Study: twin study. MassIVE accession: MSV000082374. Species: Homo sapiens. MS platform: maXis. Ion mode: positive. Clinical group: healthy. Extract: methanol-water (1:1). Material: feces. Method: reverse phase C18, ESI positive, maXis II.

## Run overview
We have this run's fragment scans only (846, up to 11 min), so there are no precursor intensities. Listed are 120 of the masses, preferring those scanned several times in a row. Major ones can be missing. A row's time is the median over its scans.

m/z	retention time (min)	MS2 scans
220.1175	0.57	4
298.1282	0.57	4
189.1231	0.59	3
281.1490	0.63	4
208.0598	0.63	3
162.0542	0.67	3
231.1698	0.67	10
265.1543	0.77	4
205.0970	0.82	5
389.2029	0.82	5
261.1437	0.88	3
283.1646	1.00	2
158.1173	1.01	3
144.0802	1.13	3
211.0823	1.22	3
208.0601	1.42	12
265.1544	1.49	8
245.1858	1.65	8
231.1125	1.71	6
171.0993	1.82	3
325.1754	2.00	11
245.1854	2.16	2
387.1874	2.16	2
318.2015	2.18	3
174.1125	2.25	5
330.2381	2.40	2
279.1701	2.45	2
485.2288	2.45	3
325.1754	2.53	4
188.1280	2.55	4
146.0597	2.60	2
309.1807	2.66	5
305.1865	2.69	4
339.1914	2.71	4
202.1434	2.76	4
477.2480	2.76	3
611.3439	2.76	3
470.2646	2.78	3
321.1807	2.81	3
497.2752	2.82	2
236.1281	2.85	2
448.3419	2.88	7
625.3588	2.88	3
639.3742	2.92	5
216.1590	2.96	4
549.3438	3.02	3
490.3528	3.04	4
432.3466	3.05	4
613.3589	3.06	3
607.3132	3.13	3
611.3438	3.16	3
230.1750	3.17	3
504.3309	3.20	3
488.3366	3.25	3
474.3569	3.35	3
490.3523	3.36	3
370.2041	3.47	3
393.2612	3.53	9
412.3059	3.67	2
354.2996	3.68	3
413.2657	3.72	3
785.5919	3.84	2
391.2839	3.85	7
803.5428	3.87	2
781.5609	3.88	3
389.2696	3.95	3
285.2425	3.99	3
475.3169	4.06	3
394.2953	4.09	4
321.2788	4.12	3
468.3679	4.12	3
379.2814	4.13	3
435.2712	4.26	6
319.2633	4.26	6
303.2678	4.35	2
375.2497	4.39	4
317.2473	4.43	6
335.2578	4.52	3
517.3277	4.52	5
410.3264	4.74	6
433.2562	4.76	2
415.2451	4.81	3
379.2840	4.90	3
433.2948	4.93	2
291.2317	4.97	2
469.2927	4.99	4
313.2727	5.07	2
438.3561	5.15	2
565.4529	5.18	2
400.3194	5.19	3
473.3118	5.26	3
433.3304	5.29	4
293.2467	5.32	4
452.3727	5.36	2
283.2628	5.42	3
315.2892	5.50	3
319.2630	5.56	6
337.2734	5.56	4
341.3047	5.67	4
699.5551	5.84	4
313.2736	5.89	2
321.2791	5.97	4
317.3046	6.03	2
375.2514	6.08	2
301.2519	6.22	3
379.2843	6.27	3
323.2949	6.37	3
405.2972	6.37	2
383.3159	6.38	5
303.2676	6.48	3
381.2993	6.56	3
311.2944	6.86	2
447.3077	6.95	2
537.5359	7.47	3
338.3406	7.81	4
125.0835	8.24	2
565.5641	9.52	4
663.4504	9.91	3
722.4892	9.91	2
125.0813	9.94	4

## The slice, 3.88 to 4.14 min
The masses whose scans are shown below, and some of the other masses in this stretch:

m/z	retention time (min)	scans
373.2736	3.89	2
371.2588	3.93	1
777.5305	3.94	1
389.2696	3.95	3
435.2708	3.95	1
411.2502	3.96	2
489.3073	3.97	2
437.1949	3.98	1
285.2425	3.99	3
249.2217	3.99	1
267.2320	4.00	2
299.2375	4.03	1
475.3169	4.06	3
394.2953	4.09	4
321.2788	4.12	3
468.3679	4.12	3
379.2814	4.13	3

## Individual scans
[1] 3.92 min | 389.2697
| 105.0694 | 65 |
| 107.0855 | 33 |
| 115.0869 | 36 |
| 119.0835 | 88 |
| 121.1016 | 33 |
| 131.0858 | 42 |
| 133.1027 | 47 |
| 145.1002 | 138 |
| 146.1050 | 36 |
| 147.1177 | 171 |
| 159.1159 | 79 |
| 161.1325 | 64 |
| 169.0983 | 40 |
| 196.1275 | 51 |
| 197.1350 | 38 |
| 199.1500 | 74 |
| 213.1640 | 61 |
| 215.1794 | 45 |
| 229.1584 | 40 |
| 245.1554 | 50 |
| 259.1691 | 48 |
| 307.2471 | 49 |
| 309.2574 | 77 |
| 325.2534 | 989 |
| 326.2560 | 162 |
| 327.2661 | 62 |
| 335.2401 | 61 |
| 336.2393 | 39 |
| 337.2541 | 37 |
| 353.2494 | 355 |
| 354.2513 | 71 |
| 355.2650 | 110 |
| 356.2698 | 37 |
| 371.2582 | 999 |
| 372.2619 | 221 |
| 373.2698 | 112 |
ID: Tentatively 3,12-Diketocholanic acid, CC(CCC(=O)O)C1CCC2C3CCC4CC(=O)CCC4(C)C3CC(=O)C12C or a related isomer (C24H36O4, [M+H]+). Estimated probability 0.51. Likely class: Steroids and steroid derivatives.
Ranked candidates for C24H36O4 [M+H]+: 3,12-Diketocholanic acid, CC(CCC(=O)O)C1CCC2C3CCC4CC(=O)CCC4(C)C3CC(=O)C12C (32%); 7,12-Dioxo-5beta-cholan-24-oic acid, CC(CCC(=O)O)C1CCC2C3C(=O)CC4CCCCC4(C)C3CC(=O)C12C (5%); not listed (63%)
Assigned peaks: m/z 105.0694 C8H9+; m/z 131.0858 C10H11+; m/z 145.1002 C11H13+; m/z 159.1159 C12H15+; m/z 161.1325 C12H17+; m/z 213.1640 C16H21+; m/z 215.1794 C16H23+; m/z 229.1584 C16H21O+; m/z 259.1691 C17H23O2+; m/z 309.2574 C23H33+ (loss of CH4O4); m/z 325.2534 C23H33O+ (loss of CH2O2 + H2O); m/z 327.2661 C23H35O+ (loss of CH2O3); m/z 371.2582 C24H35O3+ (loss of H2O)

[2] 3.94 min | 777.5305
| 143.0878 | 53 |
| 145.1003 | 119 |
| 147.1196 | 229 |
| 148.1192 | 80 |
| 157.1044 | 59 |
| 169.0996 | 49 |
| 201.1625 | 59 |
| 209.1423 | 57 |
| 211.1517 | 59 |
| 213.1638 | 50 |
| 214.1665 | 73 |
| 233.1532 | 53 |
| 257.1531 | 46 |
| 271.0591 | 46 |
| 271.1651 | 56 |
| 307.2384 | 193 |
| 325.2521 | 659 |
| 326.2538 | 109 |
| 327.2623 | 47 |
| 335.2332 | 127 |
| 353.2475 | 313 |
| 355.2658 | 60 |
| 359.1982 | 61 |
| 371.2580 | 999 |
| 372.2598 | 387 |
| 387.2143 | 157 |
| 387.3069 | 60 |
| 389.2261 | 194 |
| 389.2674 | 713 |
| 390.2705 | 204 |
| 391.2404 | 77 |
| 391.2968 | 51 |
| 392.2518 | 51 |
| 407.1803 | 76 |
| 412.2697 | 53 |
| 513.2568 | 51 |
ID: Elutes with scan 1, and the two masses fit one molecule, C24H36O4, as [M+H]+ there and [2M+H]+ here. So this ion is probably C48H73O8+.
Assigned peaks: m/z 145.1003 C11H13+; m/z 169.0996 C13H13+; m/z 201.1625 C15H21+; m/z 213.1638 C16H21+; m/z 233.1532 C15H21O2+; m/z 257.1531 C17H21O2+; m/z 271.0591 C15H11O5+; m/z 325.2521 C23H33O+; m/z 353.2475 C24H33O2+; m/z 359.1982 C25H27O2+; m/z 371.2580 C24H35O3+; m/z 387.2143 C23H31O5+; m/z 387.3069 C22H43O5+; m/z 389.2261 C30H29+; m/z 389.2674 C24H37O4+; m/z 391.2404 C30H31+; m/z 391.2968 C28H39O+; m/z 407.1803 C32H23+

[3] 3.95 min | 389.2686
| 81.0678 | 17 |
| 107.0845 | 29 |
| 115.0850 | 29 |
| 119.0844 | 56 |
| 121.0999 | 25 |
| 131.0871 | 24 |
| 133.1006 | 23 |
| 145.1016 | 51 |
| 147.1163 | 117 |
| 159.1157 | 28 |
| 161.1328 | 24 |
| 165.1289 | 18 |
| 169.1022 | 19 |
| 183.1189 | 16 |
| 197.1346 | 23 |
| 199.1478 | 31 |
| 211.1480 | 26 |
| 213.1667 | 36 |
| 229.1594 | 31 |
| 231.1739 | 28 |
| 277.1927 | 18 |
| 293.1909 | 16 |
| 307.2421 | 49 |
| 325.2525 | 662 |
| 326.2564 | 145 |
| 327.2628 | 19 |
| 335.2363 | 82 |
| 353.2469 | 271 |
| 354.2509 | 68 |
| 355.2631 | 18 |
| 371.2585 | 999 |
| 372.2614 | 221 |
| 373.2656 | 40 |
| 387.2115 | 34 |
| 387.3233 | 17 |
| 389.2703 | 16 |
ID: The ion is C24H37O4+. Estimated probability 1.00. Likely class: Steroids and steroid derivatives.
Assigned peaks: m/z 119.0844 C9H11+; m/z 145.1016 C11H13+; m/z 147.1163 C11H15+; m/z 307.2421 C23H31+; m/z 325.2525 C23H33O+ (loss of CH2O2 + H2O); m/z 335.2363 C24H31O+ (loss of 3 H2O); m/z 353.2469 C24H33O2+ (loss of 2 H2O); m/z 371.2585 C24H35O3+ (loss of H2O); m/z 389.2703 C24H37O4+ precursor

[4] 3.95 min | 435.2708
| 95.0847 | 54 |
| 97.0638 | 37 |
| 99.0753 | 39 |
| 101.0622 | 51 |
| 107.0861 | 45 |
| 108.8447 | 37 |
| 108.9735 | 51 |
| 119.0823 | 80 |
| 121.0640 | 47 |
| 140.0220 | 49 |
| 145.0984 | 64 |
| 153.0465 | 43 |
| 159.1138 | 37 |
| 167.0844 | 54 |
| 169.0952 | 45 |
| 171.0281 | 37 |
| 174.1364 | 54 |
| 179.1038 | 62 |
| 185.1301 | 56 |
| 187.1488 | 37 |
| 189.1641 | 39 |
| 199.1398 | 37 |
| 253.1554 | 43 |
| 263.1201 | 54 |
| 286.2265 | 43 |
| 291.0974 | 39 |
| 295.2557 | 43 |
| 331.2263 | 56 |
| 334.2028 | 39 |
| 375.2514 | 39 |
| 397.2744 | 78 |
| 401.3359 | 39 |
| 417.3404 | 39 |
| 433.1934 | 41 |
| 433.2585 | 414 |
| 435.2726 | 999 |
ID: Ion formula probably C23H40NaO6+.

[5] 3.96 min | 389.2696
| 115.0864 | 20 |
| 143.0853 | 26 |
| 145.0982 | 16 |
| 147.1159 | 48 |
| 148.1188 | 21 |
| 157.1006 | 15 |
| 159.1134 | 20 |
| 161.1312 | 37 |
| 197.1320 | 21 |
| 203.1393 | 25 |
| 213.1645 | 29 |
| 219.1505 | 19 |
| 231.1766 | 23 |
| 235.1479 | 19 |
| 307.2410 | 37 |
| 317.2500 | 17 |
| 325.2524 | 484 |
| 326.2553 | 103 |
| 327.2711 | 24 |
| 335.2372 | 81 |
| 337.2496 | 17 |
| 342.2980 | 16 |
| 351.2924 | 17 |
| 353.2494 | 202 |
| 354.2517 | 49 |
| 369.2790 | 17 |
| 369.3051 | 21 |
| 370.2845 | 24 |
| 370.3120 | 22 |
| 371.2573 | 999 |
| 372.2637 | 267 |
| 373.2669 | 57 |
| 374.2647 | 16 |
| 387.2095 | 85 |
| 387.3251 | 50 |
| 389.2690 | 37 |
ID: The ion is C24H37O4+. Estimated probability 1.00. Likely class: Steroids and steroid derivatives.
Assigned peaks: m/z 147.1159 C11H15+; m/z 325.2524 C23H33O+ (loss of CH2O2 + H2O); m/z 335.2372 C24H31O+ (loss of 3 H2O); m/z 371.2573 C24H35O3+ (loss of H2O); m/z 372.2637 C24H36O3+•; m/z 389.2690 C24H37O4+ precursor

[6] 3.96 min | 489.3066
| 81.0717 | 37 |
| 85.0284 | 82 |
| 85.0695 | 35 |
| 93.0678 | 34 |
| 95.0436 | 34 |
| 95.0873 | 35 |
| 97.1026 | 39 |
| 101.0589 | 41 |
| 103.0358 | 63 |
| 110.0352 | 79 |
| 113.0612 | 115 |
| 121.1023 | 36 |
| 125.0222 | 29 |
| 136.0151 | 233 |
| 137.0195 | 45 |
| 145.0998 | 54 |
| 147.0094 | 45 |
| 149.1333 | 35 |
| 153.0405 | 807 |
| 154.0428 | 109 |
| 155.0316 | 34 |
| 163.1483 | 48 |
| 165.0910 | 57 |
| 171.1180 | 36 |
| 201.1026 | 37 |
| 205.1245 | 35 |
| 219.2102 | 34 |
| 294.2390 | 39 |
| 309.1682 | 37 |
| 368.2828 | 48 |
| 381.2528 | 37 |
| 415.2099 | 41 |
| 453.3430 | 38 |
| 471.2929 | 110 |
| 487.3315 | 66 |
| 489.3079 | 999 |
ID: Ion formula probably C26H41N4O5+. Estimated probability 0.80.
Assigned peaks: m/z 85.0284 C4H5O2+; m/z 101.0589 C5H9O2+; m/z 110.0352 C4H4N3O+; m/z 136.0151 C7H4O3+•; m/z 145.0998 C11H13+; m/z 153.0405 C5H5N4O2+; m/z 163.1483 C12H19+; m/z 165.0910 C10H13O2+; m/z 201.1026 C12H13N2O+; m/z 219.2102 C16H27+; m/z 294.2390 C13H32N3O4+; m/z 309.1682 C17H25O5+; m/z 381.2528 C24H33N2O2+; m/z 471.2929 C26H39N4O4+ (loss of H2O); m/z 489.3079 C26H41N4O5+ precursor

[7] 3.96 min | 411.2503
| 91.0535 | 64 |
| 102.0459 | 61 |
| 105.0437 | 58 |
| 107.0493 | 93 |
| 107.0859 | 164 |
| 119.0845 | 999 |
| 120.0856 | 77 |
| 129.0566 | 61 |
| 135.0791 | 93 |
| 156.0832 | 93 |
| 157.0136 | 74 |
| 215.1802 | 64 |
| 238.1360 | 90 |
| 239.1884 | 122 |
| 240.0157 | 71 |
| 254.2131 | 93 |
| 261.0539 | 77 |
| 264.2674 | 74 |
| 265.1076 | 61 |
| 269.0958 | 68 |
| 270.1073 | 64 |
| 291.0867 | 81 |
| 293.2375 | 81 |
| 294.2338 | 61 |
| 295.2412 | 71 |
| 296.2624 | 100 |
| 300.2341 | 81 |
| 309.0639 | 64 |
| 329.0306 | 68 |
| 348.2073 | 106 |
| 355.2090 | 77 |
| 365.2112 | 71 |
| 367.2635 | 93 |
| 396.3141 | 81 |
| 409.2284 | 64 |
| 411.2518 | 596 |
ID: Appears at about the same time as scan 1, and together they fit one molecule, C24H36O4, as [M+H]+ there and [M+Na]+ here. So this ion is probably C24H36NaO4+.
Assigned peaks: m/z 91.0535 C7H7+; m/z 107.0493 C7H7O+; m/z 107.0859 C8H11+; m/z 119.0845 C9H11+; m/z 135.0791 C9H11O+; m/z 215.1802 C16H23+; m/z 295.2412 C22H31+; m/z 411.2518 C24H36NaO4+ precursor

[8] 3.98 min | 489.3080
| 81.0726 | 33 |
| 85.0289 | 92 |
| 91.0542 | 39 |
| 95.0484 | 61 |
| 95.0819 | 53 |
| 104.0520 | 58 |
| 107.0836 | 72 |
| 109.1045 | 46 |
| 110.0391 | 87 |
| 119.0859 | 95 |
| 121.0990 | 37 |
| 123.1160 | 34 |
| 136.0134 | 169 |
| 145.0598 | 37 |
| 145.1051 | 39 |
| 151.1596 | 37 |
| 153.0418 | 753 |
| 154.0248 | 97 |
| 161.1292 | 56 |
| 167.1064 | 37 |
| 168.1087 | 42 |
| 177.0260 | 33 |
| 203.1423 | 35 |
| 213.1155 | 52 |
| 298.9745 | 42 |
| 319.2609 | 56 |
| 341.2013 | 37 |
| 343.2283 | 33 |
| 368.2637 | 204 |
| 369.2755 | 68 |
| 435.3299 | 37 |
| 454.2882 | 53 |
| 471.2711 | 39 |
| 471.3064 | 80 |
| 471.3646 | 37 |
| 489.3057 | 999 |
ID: Ion formula probably C26H41N4O5+. This scan alone may not settle the call. Estimated probability 0.78.
Assigned peaks: m/z 85.0289 C4H5O2+; m/z 91.0542 C7H7+; m/z 95.0484 C6H7O+; m/z 119.0859 C9H11+; m/z 123.1160 C9H15+; m/z 145.0598 C5H9N2O3+; m/z 153.0418 C7H7NO3+•; m/z 154.0248 C5H4N3O3+; m/z 167.1064 C10H15O2+; m/z 203.1423 C14H19O+; m/z 319.2609 C21H35O2+; m/z 341.2013 C24H25N2+; m/z 368.2637 C20H36N2O4+•; m/z 489.3057 C26H41N4O5+ precursor

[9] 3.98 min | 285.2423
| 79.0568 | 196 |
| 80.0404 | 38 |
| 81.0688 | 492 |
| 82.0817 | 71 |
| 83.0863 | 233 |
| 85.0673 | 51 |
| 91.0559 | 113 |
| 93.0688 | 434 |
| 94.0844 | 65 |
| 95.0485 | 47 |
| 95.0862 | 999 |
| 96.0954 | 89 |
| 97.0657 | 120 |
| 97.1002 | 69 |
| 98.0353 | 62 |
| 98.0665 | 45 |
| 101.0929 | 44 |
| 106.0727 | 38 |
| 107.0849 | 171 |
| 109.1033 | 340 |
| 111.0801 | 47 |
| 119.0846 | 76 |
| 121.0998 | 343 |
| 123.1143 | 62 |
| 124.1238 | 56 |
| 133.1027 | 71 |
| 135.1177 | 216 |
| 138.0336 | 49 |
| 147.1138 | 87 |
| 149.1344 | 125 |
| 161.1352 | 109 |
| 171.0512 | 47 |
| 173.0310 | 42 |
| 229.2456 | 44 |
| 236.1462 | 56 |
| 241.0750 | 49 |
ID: The ion is C17H33O3+. Estimated probability 0.99.
Assigned peaks: m/z 81.0688 C6H9+; m/z 83.0863 C6H11+; m/z 93.0688 C7H9+; m/z 95.0485 C6H7O+; m/z 95.0862 C7H11+; m/z 97.1002 C7H13+; m/z 107.0849 C8H11+; m/z 111.0801 C7H11O+; m/z 119.0846 C9H11+; m/z 121.0998 C9H13+

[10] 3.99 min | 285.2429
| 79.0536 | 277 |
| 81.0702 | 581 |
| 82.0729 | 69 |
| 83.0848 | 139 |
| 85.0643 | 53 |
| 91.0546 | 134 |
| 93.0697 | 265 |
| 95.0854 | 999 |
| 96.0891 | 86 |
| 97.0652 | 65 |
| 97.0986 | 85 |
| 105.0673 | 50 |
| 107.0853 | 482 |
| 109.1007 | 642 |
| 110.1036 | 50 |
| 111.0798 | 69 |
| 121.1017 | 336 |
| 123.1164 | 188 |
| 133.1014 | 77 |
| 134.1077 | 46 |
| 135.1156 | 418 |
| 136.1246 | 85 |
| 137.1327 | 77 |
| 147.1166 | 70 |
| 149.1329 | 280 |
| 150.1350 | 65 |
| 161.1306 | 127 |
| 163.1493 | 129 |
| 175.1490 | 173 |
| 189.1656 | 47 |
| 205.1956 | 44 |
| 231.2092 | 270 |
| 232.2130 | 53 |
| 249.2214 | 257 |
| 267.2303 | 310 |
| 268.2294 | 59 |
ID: The ion is C17H33O3+. Estimated probability 0.99.
Assigned peaks: m/z 79.0536 C6H7+; m/z 81.0702 C6H9+; m/z 83.0848 C6H11+; m/z 85.0643 C5H9O+; m/z 91.0546 C7H7+; m/z 93.0697 C7H9+; m/z 95.0854 C7H11+; m/z 97.0652 C6H9O+; m/z 107.0853 C8H11+; m/z 109.1007 C8H13+; m/z 111.0798 C7H11O+; m/z 121.1017 C9H13+; m/z 123.1164 C9H15+; m/z 133.1014 C10H13+; m/z 135.1156 C10H15+; m/z 137.1327 C10H17+; m/z 147.1166 C11H15+; m/z 149.1329 C11H17+; m/z 205.1956 C15H25+; m/z 231.2092 C17H27+ (loss of 3 H2O); m/z 249.2214 C17H29O+ (loss of 2 H2O); m/z 267.2303 C17H31O2+ (loss of H2O)

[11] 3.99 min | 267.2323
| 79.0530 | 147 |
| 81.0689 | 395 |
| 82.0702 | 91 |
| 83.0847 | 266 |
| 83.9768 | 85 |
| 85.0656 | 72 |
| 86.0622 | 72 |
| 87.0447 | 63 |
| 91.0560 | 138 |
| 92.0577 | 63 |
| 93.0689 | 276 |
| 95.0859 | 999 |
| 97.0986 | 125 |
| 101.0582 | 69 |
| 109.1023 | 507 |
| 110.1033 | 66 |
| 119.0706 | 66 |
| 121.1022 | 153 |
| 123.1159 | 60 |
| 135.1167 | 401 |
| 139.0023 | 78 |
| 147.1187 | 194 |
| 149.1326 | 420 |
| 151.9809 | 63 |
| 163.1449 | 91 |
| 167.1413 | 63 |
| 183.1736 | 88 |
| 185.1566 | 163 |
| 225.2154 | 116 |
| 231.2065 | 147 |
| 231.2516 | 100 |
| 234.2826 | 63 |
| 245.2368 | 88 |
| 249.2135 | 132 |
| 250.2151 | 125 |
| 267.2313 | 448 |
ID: Ion formula probably C17H31O2+. Another ion of the same compound would help confirm this. Estimated probability 0.78.
Assigned peaks: m/z 79.0530 C6H7+; m/z 81.0689 C6H9+; m/z 83.0847 C6H11+; m/z 85.0656 C5H9O+; m/z 87.0447 C4H7O2+; m/z 93.0689 C7H9+; m/z 95.0859 C7H11+; m/z 123.1159 C9H15+; m/z 135.1167 C10H15+; m/z 149.1326 C11H17+; m/z 167.1413 C11H19O+; m/z 183.1736 C12H23O+ (loss of C5H8O); m/z 267.2313 C17H31O2+ precursor

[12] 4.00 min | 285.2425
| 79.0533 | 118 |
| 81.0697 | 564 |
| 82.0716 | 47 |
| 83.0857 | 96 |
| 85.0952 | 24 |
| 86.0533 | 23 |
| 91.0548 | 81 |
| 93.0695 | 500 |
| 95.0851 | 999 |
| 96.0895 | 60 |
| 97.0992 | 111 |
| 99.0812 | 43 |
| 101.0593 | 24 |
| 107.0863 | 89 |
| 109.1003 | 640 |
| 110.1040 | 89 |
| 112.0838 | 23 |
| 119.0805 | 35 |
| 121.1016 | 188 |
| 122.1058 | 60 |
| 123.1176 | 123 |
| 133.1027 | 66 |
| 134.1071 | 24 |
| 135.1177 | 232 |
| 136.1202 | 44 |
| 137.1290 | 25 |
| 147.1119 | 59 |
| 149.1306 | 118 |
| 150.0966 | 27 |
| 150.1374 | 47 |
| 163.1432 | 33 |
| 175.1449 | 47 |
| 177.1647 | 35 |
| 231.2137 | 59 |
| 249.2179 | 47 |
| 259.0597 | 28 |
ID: The ion is C17H33O3+. Estimated probability 0.99.
Assigned peaks: m/z 79.0533 C6H7+; m/z 81.0697 C6H9+; m/z 83.0857 C6H11+; m/z 91.0548 C7H7+; m/z 93.0695 C7H9+; m/z 95.0851 C7H11+; m/z 99.0812 C6H11O+; m/z 109.1003 C8H13+; m/z 121.1016 C9H13+

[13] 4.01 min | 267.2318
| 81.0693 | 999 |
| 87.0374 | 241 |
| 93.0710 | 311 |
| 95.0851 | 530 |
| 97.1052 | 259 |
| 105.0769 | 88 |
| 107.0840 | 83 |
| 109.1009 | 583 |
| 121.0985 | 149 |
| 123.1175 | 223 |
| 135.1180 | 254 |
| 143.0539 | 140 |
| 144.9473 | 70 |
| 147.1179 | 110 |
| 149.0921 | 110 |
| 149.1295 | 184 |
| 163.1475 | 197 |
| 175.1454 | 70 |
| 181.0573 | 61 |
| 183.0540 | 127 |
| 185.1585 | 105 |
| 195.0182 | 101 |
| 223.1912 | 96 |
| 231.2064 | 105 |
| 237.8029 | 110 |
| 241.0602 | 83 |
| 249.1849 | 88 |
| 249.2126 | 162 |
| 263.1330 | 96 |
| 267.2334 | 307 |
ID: The ion is C17H31O2+. Another ion of the same compound would help confirm this. Estimated probability 0.92.
Assigned peaks: m/z 81.0693 C6H9+; m/z 95.0851 C7H11+; m/z 109.1009 C8H13+; m/z 123.1175 C9H15+; m/z 163.1475 C12H19+; m/z 267.2334 C17H31O2+ precursor

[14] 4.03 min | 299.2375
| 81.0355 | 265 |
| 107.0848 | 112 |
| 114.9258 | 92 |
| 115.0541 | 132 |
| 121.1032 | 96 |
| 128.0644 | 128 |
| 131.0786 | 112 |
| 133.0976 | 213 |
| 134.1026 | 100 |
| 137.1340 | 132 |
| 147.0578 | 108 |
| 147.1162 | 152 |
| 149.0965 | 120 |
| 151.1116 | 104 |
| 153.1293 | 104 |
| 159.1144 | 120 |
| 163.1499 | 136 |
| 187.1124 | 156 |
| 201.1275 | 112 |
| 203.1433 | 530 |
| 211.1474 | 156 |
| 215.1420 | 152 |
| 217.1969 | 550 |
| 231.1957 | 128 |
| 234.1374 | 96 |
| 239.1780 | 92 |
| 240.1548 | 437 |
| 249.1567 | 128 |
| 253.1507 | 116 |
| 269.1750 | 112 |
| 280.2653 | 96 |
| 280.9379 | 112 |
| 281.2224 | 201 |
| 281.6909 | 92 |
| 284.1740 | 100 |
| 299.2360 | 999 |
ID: By mass alone: 149.0965 C10H13O+, 147.1162 C11H15+, 115.0541 C9H7+, 107.0848 C8H11+.

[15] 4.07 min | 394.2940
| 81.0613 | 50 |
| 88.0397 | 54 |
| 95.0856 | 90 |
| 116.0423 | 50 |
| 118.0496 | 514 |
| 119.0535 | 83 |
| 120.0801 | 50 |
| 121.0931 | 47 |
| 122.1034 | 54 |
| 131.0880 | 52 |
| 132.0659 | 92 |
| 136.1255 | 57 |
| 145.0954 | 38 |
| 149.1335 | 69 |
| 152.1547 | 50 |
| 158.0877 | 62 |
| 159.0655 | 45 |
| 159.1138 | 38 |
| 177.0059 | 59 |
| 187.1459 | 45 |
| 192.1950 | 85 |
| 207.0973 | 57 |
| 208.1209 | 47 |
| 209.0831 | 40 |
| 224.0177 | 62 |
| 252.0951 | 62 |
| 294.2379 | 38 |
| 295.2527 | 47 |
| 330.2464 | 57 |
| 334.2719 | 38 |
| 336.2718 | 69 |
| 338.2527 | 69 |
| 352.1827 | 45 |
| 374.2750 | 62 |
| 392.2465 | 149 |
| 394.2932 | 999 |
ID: Ion formula probably C23H40NO4+.

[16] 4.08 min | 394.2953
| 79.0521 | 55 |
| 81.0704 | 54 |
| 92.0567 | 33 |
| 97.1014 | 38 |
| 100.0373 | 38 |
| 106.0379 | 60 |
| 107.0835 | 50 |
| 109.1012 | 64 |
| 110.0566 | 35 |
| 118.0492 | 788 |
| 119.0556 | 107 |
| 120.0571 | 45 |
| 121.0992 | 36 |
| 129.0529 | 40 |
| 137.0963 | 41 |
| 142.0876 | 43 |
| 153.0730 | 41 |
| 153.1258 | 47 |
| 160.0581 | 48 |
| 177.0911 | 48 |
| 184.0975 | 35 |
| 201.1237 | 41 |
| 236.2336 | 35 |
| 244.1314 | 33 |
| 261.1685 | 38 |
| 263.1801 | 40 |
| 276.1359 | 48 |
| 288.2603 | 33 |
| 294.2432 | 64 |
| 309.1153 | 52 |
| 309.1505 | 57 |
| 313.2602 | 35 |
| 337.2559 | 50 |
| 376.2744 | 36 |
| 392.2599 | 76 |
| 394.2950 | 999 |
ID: Ion formula probably C23H40NO4+. Estimated probability 0.77.
Assigned peaks: m/z 81.0704 C6H9+; m/z 97.1014 C7H13+; m/z 109.1012 C8H13+; m/z 118.0492 C4H8NO3+; m/z 137.0963 C9H13O+; m/z 153.1258 C10H17O+; m/z 177.0911 C11H13O2+; m/z 184.0975 C9H14NO3+; m/z 263.1801 C20H23+; m/z 294.2432 C18H32NO2+; m/z 394.2950 C23H40NO4+ precursor

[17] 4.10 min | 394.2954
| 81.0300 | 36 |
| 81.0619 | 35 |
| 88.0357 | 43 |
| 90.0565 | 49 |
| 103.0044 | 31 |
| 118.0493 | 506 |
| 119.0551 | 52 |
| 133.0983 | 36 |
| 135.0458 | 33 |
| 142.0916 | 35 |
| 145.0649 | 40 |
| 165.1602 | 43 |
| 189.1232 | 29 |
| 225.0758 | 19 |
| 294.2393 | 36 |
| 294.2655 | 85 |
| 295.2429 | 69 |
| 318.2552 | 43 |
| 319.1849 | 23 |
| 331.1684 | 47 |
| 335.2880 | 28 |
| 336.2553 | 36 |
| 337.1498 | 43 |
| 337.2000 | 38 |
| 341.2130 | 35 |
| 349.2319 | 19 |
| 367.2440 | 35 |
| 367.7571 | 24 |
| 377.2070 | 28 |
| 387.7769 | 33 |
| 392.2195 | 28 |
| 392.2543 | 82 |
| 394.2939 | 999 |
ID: Ion formula probably C23H40NO4+. This scan alone may not settle the call. Estimated probability 0.78.
Assigned peaks: m/z 118.0493 C4H8NO3+; m/z 145.0649 C10H9O+; m/z 295.2429 C22H31+; m/z 394.2939 C23H40NO4+ precursor

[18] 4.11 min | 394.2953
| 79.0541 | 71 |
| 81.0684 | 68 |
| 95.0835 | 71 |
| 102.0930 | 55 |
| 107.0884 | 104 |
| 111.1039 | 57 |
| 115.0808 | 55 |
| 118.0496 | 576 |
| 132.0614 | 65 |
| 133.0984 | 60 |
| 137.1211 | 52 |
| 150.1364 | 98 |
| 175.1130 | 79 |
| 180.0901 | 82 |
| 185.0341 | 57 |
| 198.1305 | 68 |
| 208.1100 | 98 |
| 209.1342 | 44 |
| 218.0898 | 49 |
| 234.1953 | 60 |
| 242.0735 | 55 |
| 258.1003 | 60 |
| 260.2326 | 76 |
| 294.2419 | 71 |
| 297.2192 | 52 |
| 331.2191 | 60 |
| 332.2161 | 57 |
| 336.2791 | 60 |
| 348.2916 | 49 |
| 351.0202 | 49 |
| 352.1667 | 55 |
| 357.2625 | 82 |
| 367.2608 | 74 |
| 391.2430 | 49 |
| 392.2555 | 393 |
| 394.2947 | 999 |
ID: Ion formula probably C23H40NO4+.

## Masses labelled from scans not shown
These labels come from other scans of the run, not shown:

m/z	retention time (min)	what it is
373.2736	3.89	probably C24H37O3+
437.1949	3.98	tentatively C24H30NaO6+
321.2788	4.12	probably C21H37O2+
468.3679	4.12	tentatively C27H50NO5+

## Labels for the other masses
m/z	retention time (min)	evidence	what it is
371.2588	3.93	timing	probably [M+H-H2O]+ of the molecule that gives 389.2696 (tentatively 3,12-Diketocholanic acid or an isomer)
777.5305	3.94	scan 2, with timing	probably [2M+H]+ of the molecule that gives 389.2696 (tentatively 3,12-Diketocholanic acid or an isomer)
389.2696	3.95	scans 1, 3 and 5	tentatively 3,12-Diketocholanic acid or an isomer, C24H36O4 [M+H]+
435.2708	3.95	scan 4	tentatively C23H40NaO6+
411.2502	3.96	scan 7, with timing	probably [M+Na]+ of the molecule that gives 389.2696 (tentatively 3,12-Diketocholanic acid or an isomer)
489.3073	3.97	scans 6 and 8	tentatively C26H41N4O5+
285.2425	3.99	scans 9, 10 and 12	C17H33O3+
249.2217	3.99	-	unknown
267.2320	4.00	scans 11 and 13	tentatively C17H31O2+
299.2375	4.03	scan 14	unknown
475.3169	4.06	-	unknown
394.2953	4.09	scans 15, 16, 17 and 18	tentatively C23H40NO4+
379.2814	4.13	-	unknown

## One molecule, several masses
- At 3.95 min, 4 masses probably come from one molecule, tentatively 3,12-Diketocholanic acid or an isomer (C24H36O4): 389.2696 [M+H]+, 411.2502 [M+Na]+, 371.2588 [M+H-H2O]+ and 777.5305 [2M+H]+.